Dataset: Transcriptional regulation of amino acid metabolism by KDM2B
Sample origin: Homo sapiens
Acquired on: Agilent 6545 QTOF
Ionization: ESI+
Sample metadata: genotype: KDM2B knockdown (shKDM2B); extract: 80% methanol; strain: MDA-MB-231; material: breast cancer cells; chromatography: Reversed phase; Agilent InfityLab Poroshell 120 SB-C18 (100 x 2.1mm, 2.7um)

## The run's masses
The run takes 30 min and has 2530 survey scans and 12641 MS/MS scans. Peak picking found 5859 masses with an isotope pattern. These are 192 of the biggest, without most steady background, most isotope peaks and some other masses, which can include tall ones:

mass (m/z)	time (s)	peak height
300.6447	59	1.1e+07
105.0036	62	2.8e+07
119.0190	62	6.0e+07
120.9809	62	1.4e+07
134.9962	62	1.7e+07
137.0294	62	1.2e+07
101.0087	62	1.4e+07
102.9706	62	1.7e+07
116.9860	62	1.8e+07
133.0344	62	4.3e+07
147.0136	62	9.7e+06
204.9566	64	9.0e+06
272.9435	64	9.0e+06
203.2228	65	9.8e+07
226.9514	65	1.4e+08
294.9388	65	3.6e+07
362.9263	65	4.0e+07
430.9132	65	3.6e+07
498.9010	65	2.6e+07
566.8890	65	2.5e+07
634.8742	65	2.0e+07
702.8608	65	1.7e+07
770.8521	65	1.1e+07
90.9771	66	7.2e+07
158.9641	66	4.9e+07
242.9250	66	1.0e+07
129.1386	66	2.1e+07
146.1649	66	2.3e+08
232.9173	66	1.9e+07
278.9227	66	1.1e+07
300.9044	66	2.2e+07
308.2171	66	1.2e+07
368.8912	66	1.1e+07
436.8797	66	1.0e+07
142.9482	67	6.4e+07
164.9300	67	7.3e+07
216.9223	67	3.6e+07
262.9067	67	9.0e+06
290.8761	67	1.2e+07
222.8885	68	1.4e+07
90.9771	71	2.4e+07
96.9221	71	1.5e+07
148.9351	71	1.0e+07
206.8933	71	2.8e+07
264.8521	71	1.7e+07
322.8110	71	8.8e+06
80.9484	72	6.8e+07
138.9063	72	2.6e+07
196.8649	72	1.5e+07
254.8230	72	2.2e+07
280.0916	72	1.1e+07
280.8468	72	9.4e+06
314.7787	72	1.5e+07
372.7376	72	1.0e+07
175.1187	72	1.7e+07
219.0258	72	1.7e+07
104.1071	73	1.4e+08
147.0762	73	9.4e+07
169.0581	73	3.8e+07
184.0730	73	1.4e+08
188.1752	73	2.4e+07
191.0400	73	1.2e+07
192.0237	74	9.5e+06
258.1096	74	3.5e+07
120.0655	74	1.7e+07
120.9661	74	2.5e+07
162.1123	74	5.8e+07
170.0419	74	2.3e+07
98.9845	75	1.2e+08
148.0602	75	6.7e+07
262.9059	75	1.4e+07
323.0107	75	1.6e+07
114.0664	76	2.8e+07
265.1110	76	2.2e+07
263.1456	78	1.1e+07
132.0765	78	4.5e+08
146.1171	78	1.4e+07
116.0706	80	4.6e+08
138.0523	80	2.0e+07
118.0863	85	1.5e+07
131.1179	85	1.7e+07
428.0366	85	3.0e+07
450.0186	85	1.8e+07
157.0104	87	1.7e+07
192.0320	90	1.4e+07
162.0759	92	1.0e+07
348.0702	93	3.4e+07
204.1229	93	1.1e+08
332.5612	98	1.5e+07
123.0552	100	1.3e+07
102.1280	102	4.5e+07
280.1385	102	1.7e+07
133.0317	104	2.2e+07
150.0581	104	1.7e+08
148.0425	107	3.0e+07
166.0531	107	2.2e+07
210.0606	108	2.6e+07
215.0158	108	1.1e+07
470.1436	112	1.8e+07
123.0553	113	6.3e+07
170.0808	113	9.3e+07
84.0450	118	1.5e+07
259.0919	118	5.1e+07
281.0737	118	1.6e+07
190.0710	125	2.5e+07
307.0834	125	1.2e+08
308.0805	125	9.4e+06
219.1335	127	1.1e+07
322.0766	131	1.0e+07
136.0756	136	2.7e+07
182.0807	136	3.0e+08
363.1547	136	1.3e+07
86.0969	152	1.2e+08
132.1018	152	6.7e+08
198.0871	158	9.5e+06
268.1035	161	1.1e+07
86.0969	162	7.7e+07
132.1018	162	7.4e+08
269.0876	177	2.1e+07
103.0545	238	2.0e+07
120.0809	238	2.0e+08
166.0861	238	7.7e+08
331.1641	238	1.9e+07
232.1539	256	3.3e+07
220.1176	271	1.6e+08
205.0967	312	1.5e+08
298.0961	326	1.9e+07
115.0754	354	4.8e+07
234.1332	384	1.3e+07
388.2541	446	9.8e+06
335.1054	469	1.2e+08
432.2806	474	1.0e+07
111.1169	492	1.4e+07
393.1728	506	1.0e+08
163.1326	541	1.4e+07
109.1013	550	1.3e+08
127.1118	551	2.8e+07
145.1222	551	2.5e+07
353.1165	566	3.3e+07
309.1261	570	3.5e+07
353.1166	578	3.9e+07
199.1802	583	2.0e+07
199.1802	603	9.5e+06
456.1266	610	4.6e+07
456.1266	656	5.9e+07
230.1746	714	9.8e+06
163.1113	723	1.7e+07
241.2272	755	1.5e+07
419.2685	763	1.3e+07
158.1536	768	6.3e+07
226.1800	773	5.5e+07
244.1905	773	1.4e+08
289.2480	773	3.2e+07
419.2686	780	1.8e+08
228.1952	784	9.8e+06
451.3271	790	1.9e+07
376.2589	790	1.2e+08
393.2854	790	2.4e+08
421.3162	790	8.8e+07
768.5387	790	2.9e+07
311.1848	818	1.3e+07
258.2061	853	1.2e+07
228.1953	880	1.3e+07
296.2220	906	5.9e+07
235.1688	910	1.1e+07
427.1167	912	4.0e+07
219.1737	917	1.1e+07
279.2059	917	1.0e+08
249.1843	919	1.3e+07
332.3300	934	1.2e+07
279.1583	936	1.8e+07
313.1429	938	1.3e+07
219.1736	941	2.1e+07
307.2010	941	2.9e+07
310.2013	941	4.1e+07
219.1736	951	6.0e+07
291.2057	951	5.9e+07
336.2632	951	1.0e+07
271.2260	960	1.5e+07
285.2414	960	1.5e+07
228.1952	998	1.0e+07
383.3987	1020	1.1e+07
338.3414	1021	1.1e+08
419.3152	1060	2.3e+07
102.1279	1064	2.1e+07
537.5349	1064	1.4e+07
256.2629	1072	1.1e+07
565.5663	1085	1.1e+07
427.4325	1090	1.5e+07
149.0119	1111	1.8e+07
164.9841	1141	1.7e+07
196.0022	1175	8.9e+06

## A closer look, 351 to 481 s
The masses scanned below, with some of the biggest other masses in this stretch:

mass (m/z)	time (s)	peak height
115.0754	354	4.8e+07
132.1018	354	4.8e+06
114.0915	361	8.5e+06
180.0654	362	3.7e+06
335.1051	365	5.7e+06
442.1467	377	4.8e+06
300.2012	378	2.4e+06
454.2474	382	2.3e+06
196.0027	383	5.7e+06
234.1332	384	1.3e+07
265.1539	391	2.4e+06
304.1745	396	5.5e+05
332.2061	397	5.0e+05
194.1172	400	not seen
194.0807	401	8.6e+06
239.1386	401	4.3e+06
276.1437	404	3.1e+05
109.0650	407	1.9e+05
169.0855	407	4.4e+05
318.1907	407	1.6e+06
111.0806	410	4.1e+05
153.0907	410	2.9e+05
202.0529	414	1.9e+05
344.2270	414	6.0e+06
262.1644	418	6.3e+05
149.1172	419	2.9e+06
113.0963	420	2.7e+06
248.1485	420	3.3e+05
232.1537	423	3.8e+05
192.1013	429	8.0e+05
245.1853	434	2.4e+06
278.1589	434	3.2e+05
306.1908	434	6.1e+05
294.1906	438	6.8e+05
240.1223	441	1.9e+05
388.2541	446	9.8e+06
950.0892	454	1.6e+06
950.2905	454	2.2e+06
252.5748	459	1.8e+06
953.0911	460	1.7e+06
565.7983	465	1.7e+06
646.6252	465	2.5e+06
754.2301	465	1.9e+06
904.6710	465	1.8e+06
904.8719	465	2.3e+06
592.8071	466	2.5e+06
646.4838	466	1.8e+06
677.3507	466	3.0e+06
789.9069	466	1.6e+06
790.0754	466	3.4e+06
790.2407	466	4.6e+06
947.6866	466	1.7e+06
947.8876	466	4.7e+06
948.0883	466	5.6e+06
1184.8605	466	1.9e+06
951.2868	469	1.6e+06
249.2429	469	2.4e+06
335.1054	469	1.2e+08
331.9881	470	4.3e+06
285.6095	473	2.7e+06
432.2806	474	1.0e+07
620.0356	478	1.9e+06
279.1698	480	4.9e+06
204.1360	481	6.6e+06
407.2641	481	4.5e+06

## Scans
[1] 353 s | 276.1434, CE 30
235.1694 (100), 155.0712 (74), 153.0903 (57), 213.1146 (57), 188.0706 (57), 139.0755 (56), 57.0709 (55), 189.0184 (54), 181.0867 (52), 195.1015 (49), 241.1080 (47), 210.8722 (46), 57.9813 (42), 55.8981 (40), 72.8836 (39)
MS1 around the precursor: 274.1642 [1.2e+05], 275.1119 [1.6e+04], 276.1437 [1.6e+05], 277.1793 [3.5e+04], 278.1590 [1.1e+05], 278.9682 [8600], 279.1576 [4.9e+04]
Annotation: The ion is C12H22NO6+. A better scan would help confirm this.

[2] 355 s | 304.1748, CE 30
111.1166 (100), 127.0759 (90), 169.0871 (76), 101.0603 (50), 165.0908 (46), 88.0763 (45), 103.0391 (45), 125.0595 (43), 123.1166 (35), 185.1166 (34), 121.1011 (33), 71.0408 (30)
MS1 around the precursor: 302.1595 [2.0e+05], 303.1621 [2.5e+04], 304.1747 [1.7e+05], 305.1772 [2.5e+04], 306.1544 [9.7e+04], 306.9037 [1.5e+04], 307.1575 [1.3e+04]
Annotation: The ion is C14H26NO6+. A better scan would help confirm this.
Peak assignments:
- m/z 101.0603 C5H9O2+
- m/z 103.0391 C4H7O3+
- m/z 111.1166 C8H15+
- m/z 121.1011 C9H13+
- m/z 123.1166 C9H15+
- m/z 125.0595 C7H9O2+
- m/z 127.0759 C7H11O2+
- m/z 165.0908 C10H13O2+
- m/z 169.0871 C9H13O3+

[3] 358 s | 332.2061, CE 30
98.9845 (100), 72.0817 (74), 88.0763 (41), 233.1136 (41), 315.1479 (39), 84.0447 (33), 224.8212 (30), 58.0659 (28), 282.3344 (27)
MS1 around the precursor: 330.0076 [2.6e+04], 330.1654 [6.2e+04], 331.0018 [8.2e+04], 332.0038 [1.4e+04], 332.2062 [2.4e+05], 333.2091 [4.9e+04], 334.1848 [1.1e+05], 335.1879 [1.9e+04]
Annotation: Best ion formula, uncertain: C16H30NO6+. Some main peaks are unassigned, so the spectrum may be mixed.

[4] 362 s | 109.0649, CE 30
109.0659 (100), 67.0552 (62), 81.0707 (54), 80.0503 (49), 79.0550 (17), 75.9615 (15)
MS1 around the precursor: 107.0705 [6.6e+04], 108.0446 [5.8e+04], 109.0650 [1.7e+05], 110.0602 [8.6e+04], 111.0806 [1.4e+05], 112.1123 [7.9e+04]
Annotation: Ion C7H9O+, likely [M+H]+ of C7H8O; structure open.
Structure candidates for C7H8O [M+H]+, most likely first:
- Benzyl alcohol, OCc1ccccc1: 30%
- hepta-1,4-dien-6-yn-1-ol, C#CC=CCC=CO: 4%
- 3,6a-dihydro-1H-cyclopenta[c]furan, C1=CC2COCC2=C1: 3%
- none of these: 63%
Peak assignments:
- m/z 67.0552 C5H7+ (C2H2O lost)
- m/z 79.0550 C6H7+ (CH2O lost)
- m/z 81.0707 C6H9+ (CO lost)
- m/z 109.0659 C7H9O+ precursor

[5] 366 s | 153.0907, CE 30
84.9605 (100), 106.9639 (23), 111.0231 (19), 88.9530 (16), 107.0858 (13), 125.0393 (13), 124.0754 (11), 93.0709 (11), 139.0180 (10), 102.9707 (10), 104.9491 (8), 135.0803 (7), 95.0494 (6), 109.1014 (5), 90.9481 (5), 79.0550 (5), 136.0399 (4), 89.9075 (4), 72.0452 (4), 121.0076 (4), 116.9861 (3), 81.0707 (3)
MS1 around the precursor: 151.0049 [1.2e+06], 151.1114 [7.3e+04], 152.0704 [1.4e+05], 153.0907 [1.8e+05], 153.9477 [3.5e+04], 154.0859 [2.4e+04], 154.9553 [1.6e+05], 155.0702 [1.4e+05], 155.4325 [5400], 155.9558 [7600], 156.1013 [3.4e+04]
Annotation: Ion C9H13O2+, likely [M+H]+ of C9H12O2; structure open. Some main peaks are unassigned, so the spectrum may be mixed.

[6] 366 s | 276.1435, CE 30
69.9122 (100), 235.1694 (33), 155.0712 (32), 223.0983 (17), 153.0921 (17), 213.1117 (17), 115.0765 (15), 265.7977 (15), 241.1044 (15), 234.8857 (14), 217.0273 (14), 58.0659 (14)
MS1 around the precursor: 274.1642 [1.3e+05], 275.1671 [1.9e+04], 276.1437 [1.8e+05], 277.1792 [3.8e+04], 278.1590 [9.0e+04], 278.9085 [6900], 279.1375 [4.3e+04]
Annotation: The ion is C12H22NO6+. A better scan would help confirm this. Some main peaks are unassigned, so the spectrum may be mixed.

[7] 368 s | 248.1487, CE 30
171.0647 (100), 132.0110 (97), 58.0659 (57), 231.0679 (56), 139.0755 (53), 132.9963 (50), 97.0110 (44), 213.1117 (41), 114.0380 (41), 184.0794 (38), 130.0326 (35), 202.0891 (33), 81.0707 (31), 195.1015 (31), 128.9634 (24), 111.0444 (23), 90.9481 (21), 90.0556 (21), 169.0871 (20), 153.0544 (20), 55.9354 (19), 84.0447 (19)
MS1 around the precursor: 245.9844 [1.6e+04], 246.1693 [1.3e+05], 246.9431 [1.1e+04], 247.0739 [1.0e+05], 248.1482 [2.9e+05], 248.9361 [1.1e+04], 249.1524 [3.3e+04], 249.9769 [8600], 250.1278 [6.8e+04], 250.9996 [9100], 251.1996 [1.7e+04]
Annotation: The ion is C11H22NO5+. A better scan would help confirm this.

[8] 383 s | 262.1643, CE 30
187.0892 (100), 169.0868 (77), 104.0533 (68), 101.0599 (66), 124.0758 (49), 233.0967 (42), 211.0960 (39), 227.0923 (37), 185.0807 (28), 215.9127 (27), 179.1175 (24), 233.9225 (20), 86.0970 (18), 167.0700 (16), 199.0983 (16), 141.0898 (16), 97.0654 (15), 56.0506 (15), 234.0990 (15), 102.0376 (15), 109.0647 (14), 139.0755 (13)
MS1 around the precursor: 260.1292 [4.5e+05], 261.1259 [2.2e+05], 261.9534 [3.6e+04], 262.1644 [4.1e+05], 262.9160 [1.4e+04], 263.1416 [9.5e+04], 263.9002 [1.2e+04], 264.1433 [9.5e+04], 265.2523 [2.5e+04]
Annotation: The ion is C12H24NO5+. A better scan would help confirm this.

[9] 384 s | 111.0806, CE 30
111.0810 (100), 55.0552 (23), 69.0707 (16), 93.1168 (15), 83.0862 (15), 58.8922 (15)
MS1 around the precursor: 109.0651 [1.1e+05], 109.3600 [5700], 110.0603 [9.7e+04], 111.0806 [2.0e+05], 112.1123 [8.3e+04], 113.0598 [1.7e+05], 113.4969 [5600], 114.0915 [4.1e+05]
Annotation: Best ion formula, uncertain: C7H11O+.
Structure candidates for C7H10O [M+H]+, most likely first:
- 1-(1,2-dimethylcycloprop-2-en-1-yl)ethanone, CC(=O)C1(C)C=C1C: 14%
- 3-methylhex-4-yn-2-one, CC#CC(C)C(C)=O: 3%
- none of these: 83%
Peak assignments:
- m/z 55.0552 C4H7+ (C3H4O lost)
- m/z 69.0707 C5H9+ (C2H2O lost)
- m/z 83.0862 C6H11+ (CO lost)
- m/z 111.0810 C7H11O+ precursor

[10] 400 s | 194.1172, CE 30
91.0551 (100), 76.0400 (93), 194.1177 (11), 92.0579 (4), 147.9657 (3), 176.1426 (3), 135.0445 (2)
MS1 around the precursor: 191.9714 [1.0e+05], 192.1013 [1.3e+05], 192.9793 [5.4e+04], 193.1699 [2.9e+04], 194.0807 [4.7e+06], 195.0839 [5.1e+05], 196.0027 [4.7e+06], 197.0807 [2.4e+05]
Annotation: The ion is C11H16NO2+.
Peak assignments:
- m/z 76.0400 C2H6NO2+
- m/z 91.0551 C7H7+
- m/z 194.1177 C11H16NO2+ precursor

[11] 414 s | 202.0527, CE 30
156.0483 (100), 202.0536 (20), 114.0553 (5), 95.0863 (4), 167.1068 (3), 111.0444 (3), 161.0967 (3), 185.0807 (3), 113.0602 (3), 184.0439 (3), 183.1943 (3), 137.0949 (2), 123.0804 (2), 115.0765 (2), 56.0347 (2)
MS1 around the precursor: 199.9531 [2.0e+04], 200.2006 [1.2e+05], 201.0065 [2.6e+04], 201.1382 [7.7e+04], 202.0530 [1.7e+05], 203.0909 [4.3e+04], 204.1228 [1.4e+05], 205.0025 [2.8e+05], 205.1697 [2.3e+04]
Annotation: Ion C8H12NO3S+, likely [M+H]+ of C8H11NO3S; structure open.
Peak assignments:
- m/z 95.0863 C7H11+
- m/z 114.0553 C5H8NO2+ (C3H4OS lost)
- m/z 156.0483 C7H10NOS+ (CH2O2 lost)
- m/z 202.0536 C8H12NO3S+ precursor

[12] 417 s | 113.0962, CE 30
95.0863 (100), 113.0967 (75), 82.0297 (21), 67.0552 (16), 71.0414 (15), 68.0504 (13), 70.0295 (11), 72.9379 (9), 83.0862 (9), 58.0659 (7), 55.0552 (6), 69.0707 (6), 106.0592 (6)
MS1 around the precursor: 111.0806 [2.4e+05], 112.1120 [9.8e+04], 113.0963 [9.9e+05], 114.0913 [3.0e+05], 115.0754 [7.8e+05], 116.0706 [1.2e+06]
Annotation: Ion C7H13O+, likely [M+H]+ of C7H12O; structure open.
Structure candidates for C7H12O [M+H]+, most likely first:
- 2-methylcyclohexanone, CC1CCCCC1=O: 31%
- Cyclohexanecarboxaldehyde, O=CC1CCCCC1: 9%
- none of these: 60%
Peak assignments:
- m/z 55.0552 C4H7+ (C3H6O lost)
- m/z 67.0552 C5H7+ (C2H6O lost)
- m/z 69.0707 C5H9+ (C2H4O lost)
- m/z 83.0862 C6H11+ (CH2O lost)
- m/z 95.0863 C7H11+ (H2O lost)
- m/z 113.0967 C7H13O+ precursor

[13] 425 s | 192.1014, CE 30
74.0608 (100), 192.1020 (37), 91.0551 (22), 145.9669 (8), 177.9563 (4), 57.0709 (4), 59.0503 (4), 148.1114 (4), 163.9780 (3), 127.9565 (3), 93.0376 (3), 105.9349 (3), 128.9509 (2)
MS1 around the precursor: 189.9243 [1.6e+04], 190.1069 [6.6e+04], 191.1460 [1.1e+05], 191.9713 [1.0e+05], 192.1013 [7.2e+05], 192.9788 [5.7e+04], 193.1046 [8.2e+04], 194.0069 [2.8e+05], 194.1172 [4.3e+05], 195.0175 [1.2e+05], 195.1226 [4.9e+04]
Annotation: The ion is C11H14NO2+. Class: Benzene and substituted derivatives.
Peak assignments:
- m/z 57.0709 C4H9+
- m/z 59.0503 C3H7O+
- m/z 74.0608 C3H8NO+
- m/z 91.0551 C7H7+
- m/z 192.1020 C11H14NO2+ precursor

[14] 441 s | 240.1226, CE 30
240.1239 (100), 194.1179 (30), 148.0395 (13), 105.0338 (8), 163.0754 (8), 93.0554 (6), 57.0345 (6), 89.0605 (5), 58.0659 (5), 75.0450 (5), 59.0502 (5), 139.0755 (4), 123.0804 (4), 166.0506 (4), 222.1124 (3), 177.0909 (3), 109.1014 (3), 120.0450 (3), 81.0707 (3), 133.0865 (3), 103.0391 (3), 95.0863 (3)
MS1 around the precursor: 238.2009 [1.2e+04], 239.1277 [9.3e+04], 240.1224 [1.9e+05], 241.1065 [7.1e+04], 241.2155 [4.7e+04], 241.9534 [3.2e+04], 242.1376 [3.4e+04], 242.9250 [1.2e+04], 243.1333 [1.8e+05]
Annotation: The ion is C12H18NO4+.
Peak assignments:
- m/z 57.0345 C3H5O+
- m/z 58.0659 C3H8N+
- m/z 59.0502 C3H7O+
- m/z 75.0450 C3H7O2+
- m/z 81.0707 C6H9+
- m/z 89.0605 C4H9O2+
- m/z 93.0554 C3H9O3+
- m/z 95.0863 C7H11+
- m/z 103.0391 C4H7O3+
- m/z 105.0338 C7H5O+
- m/z 109.1014 C8H13+
- m/z 120.0450 C7H6NO+
- m/z 123.0804 C8H11O+
- m/z 133.0865 C6H13O3+
- m/z 139.0755 C8H11O2+
- m/z 163.0754 C10H11O2+ (C2H7NO2 lost)
- m/z 166.0506 C8H8NO3+ (C4H10O lost)
- m/z 177.0909 C11H13O2+ (CH5NO2 lost)
- m/z 194.1179 C11H16NO2+ (CH2O2 lost)
- m/z 222.1124 C12H16NO3+ (H2O lost)
- m/z 240.1239 C12H18NO4+ precursor

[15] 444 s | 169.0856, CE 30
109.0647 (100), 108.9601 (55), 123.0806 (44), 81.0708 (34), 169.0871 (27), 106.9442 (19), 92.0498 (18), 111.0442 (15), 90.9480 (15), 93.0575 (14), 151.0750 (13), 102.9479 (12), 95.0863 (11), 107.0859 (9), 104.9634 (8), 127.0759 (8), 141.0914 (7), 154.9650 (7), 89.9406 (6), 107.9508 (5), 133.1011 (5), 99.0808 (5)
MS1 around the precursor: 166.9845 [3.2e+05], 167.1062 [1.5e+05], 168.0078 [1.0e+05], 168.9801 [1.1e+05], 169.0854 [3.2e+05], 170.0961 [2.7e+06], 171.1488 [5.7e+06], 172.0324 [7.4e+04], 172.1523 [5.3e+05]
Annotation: The ion is C9H13O3+.
Peak assignments:
- m/z 81.0708 C6H9+ (C3H4O3 lost)
- m/z 95.0863 C7H11+ (C2H2O3 lost)
- m/z 99.0808 C6H11O+ (C3H2O2 lost)
- m/z 107.0859 C8H11+ (CH2O3 lost)
- m/z 109.0647 C7H9O+ (C2H4O2 lost)
- m/z 111.0442 C6H7O2+ (C3H6O lost)
- m/z 123.0806 C8H11O+ (CH2O2 lost)
- m/z 127.0759 C7H11O2+ (C2H2O lost)
- m/z 141.0914 C8H13O2+ (CO lost)
- m/z 151.0750 C9H11O2+ (H2O lost)
- m/z 169.0871 C9H13O3+ precursor

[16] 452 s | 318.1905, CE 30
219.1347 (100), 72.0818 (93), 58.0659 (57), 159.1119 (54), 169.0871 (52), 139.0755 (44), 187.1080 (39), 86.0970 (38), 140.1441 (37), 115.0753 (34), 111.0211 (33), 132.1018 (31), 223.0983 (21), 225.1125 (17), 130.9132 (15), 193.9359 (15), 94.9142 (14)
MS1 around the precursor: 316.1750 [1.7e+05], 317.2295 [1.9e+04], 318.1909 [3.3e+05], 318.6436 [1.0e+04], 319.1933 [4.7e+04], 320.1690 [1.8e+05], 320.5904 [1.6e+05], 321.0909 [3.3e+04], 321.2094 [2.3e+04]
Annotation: Best ion formula, uncertain: C15H28NO6+. A better scan would help confirm this.
Peak assignments:
- m/z 58.0659 C3H8N+
- m/z 72.0818 C4H10N+
- m/z 86.0970 C5H12N+
- m/z 115.0753 C6H11O2+
- m/z 132.1018 C6H14NO2+
- m/z 139.0755 C8H11O2+
- m/z 140.1441 C9H18N+
- m/z 169.0871 C9H13O3+
- m/z 225.1125 C12H17O4+

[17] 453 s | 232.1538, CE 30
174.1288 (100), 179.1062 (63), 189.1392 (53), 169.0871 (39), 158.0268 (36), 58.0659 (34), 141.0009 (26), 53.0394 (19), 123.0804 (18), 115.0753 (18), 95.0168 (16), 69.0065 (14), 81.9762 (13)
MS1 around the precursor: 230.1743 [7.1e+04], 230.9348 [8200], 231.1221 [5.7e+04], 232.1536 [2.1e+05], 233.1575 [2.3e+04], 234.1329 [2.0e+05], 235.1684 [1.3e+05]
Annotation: Best ion formula, uncertain: C11H22NO4+. A better scan would help confirm this.

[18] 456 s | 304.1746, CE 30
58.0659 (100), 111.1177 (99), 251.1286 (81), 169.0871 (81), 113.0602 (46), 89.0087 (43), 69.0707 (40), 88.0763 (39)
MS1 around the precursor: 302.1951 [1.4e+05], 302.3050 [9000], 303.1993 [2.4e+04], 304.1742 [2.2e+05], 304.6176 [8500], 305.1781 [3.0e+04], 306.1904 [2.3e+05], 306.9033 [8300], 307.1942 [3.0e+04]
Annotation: Best ion formula, uncertain: C14H26NO6+.
Peak assignments:
- m/z 58.0659 C3H8N+
- m/z 69.0707 C5H9+
- m/z 88.0763 C4H10NO+
- m/z 111.1177 C8H15+
- m/z 113.0602 C6H9O2+
- m/z 169.0871 C9H13O3+
- m/z 251.1286 C14H19O4+ (2 H2O + NH3 lost)

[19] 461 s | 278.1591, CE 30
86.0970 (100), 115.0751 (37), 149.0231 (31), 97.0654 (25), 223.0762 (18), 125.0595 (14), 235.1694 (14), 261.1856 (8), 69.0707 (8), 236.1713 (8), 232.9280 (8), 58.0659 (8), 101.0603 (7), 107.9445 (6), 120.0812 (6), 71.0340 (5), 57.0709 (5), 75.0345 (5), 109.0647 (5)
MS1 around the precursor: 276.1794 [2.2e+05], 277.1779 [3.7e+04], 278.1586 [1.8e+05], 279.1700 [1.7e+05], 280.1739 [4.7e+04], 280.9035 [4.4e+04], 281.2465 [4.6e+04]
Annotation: Best ion formula, uncertain: C12H24NO6+. A better scan would help confirm this.
Peak assignments:
- m/z 57.0709 C4H9+
- m/z 69.0707 C5H9+
- m/z 97.0654 C6H9O+
- m/z 101.0603 C5H9O2+
- m/z 109.0647 C7H9O+
- m/z 115.0751 C6H11O2+
- m/z 125.0595 C7H9O2+
- m/z 149.0231 C8H5O3+

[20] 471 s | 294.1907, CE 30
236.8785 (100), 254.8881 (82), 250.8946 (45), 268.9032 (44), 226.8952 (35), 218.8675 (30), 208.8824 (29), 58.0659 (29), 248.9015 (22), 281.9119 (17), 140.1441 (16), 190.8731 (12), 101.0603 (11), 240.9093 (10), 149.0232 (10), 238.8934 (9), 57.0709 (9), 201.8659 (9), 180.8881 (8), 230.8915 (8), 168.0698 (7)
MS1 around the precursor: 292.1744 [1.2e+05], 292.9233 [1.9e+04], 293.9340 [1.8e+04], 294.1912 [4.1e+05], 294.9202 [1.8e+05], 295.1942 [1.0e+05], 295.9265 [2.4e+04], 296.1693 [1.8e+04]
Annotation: Reads as inorganic or metal-containing ion.

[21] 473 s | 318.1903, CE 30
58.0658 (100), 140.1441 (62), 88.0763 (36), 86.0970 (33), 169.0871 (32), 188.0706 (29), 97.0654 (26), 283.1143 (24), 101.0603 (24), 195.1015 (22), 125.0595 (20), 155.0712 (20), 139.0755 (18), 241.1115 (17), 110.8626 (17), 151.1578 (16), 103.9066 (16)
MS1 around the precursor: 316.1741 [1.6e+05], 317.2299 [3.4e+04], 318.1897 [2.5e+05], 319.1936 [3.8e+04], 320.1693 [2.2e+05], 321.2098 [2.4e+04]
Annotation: Best ion formula, uncertain: C15H28NO6+.
Peak assignments:
- m/z 58.0658 C3H8N+
- m/z 86.0970 C5H12N+
- m/z 88.0763 C4H10NO+
- m/z 97.0654 C6H9O+
- m/z 101.0603 C5H9O2+
- m/z 125.0595 C7H9O2+
- m/z 139.0755 C8H11O2+
- m/z 140.1441 C9H18N+
- m/z 155.0712 C8H11O3+
- m/z 169.0871 C9H13O3+

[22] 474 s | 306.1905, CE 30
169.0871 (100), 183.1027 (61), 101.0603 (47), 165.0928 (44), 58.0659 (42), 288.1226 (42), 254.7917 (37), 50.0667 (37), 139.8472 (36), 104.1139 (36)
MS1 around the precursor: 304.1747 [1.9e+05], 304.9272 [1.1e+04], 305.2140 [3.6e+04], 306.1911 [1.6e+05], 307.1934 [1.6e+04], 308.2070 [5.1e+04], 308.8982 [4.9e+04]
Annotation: Best ion formula, uncertain: C14H28NO6+. A better scan would help confirm this. Some main peaks are unassigned, so the spectrum may be mixed.

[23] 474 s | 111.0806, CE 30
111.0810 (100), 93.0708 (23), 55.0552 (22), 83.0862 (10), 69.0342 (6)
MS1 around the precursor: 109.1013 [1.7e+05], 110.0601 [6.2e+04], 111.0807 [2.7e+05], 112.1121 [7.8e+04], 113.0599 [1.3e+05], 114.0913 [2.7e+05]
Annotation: Ion C7H11O+, likely [M+H]+ of C7H10O; structure open.
Structure candidates for C7H10O [M+H]+, most likely first:
- 4-methyl-2-methylidenepent-3-enal, C=C(C=O)C=C(C)C: 6%
- 2-methylhexa-2,4-dienal, CC=CC=C(C)C=O: 5%
- 3-cyclohexene-1-carboxaldehyde, O=CC1CC=CCC1: 4%
- none of these: 85%
Peak assignments:
- m/z 55.0552 C4H7+ (C3H4O lost)
- m/z 69.0342 C4H5O+ (C3H6 lost)
- m/z 83.0862 C6H11+ (CO lost)
- m/z 93.0708 C7H9+ (H2O lost)
- m/z 111.0810 C7H11O+ precursor

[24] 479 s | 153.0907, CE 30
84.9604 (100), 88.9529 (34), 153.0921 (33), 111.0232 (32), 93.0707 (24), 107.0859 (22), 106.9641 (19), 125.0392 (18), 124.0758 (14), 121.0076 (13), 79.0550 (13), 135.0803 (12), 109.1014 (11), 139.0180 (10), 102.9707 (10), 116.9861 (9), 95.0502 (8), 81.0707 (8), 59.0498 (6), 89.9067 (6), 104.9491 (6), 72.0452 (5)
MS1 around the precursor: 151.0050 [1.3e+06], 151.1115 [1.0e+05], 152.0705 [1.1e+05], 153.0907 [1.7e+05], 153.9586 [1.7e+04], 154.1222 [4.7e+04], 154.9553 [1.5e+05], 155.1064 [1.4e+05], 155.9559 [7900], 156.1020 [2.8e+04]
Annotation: Ion C9H13O2+, likely [M+H]+ of C9H12O2; structure open. Some main peaks are unassigned, so the spectrum may be mixed.

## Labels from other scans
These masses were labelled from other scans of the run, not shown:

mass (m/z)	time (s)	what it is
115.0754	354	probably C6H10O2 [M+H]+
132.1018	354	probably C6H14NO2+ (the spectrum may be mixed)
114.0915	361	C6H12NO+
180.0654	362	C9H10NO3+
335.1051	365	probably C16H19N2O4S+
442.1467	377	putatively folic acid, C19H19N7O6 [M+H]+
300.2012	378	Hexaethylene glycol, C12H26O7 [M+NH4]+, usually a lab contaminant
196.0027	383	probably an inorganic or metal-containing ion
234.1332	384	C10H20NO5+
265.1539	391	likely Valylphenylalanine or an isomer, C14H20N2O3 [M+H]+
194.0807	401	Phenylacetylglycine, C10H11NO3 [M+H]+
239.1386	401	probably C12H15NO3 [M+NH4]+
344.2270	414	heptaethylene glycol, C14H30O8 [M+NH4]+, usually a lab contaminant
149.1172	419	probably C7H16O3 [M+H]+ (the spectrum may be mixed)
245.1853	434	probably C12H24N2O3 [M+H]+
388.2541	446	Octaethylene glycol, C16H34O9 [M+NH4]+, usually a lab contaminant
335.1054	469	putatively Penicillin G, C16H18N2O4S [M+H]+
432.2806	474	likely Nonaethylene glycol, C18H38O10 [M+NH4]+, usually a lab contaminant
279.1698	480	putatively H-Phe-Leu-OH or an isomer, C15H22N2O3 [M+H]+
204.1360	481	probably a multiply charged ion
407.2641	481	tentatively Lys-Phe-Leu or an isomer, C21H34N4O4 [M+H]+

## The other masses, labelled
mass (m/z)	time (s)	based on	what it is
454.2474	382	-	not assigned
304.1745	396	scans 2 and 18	probably C14H26NO6+
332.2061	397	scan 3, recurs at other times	tentatively C16H30NO6+ (the spectrum may be mixed) (perhaps background, or a peak's tail)
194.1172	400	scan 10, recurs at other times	C11H16NO2+ (not in the survey scan, so doubtful) (perhaps background, or a peak's tail)
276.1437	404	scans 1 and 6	probably C12H22NO6+
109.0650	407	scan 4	probably C7H8O [M+H]+
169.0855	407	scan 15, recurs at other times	C9H13O3+ (perhaps background, or a peak's tail)
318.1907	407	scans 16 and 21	tentatively C15H28NO6+
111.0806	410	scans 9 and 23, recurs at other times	probably C7H10O [M+H]+ (perhaps background, or a peak's tail)
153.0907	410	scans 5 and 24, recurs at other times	probably C9H12O2 [M+H]+ (the spectrum may be mixed) (perhaps background, or a peak's tail)
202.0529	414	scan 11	probably C8H11NO3S [M+H]+
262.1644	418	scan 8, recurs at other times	probably C12H24NO5+ (perhaps background, or a peak's tail)
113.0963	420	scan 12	probably C7H12O [M+H]+
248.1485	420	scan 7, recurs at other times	probably C11H22NO5+ (perhaps background, or a peak's tail)
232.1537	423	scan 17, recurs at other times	tentatively C11H22NO4+ (perhaps background, or a peak's tail)
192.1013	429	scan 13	C11H14NO2+
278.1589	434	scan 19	tentatively C12H24NO6+
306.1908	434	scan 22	tentatively C14H28NO6+ (the spectrum may be mixed)
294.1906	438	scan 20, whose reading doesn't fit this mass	not assigned
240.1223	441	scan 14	C12H18NO4+
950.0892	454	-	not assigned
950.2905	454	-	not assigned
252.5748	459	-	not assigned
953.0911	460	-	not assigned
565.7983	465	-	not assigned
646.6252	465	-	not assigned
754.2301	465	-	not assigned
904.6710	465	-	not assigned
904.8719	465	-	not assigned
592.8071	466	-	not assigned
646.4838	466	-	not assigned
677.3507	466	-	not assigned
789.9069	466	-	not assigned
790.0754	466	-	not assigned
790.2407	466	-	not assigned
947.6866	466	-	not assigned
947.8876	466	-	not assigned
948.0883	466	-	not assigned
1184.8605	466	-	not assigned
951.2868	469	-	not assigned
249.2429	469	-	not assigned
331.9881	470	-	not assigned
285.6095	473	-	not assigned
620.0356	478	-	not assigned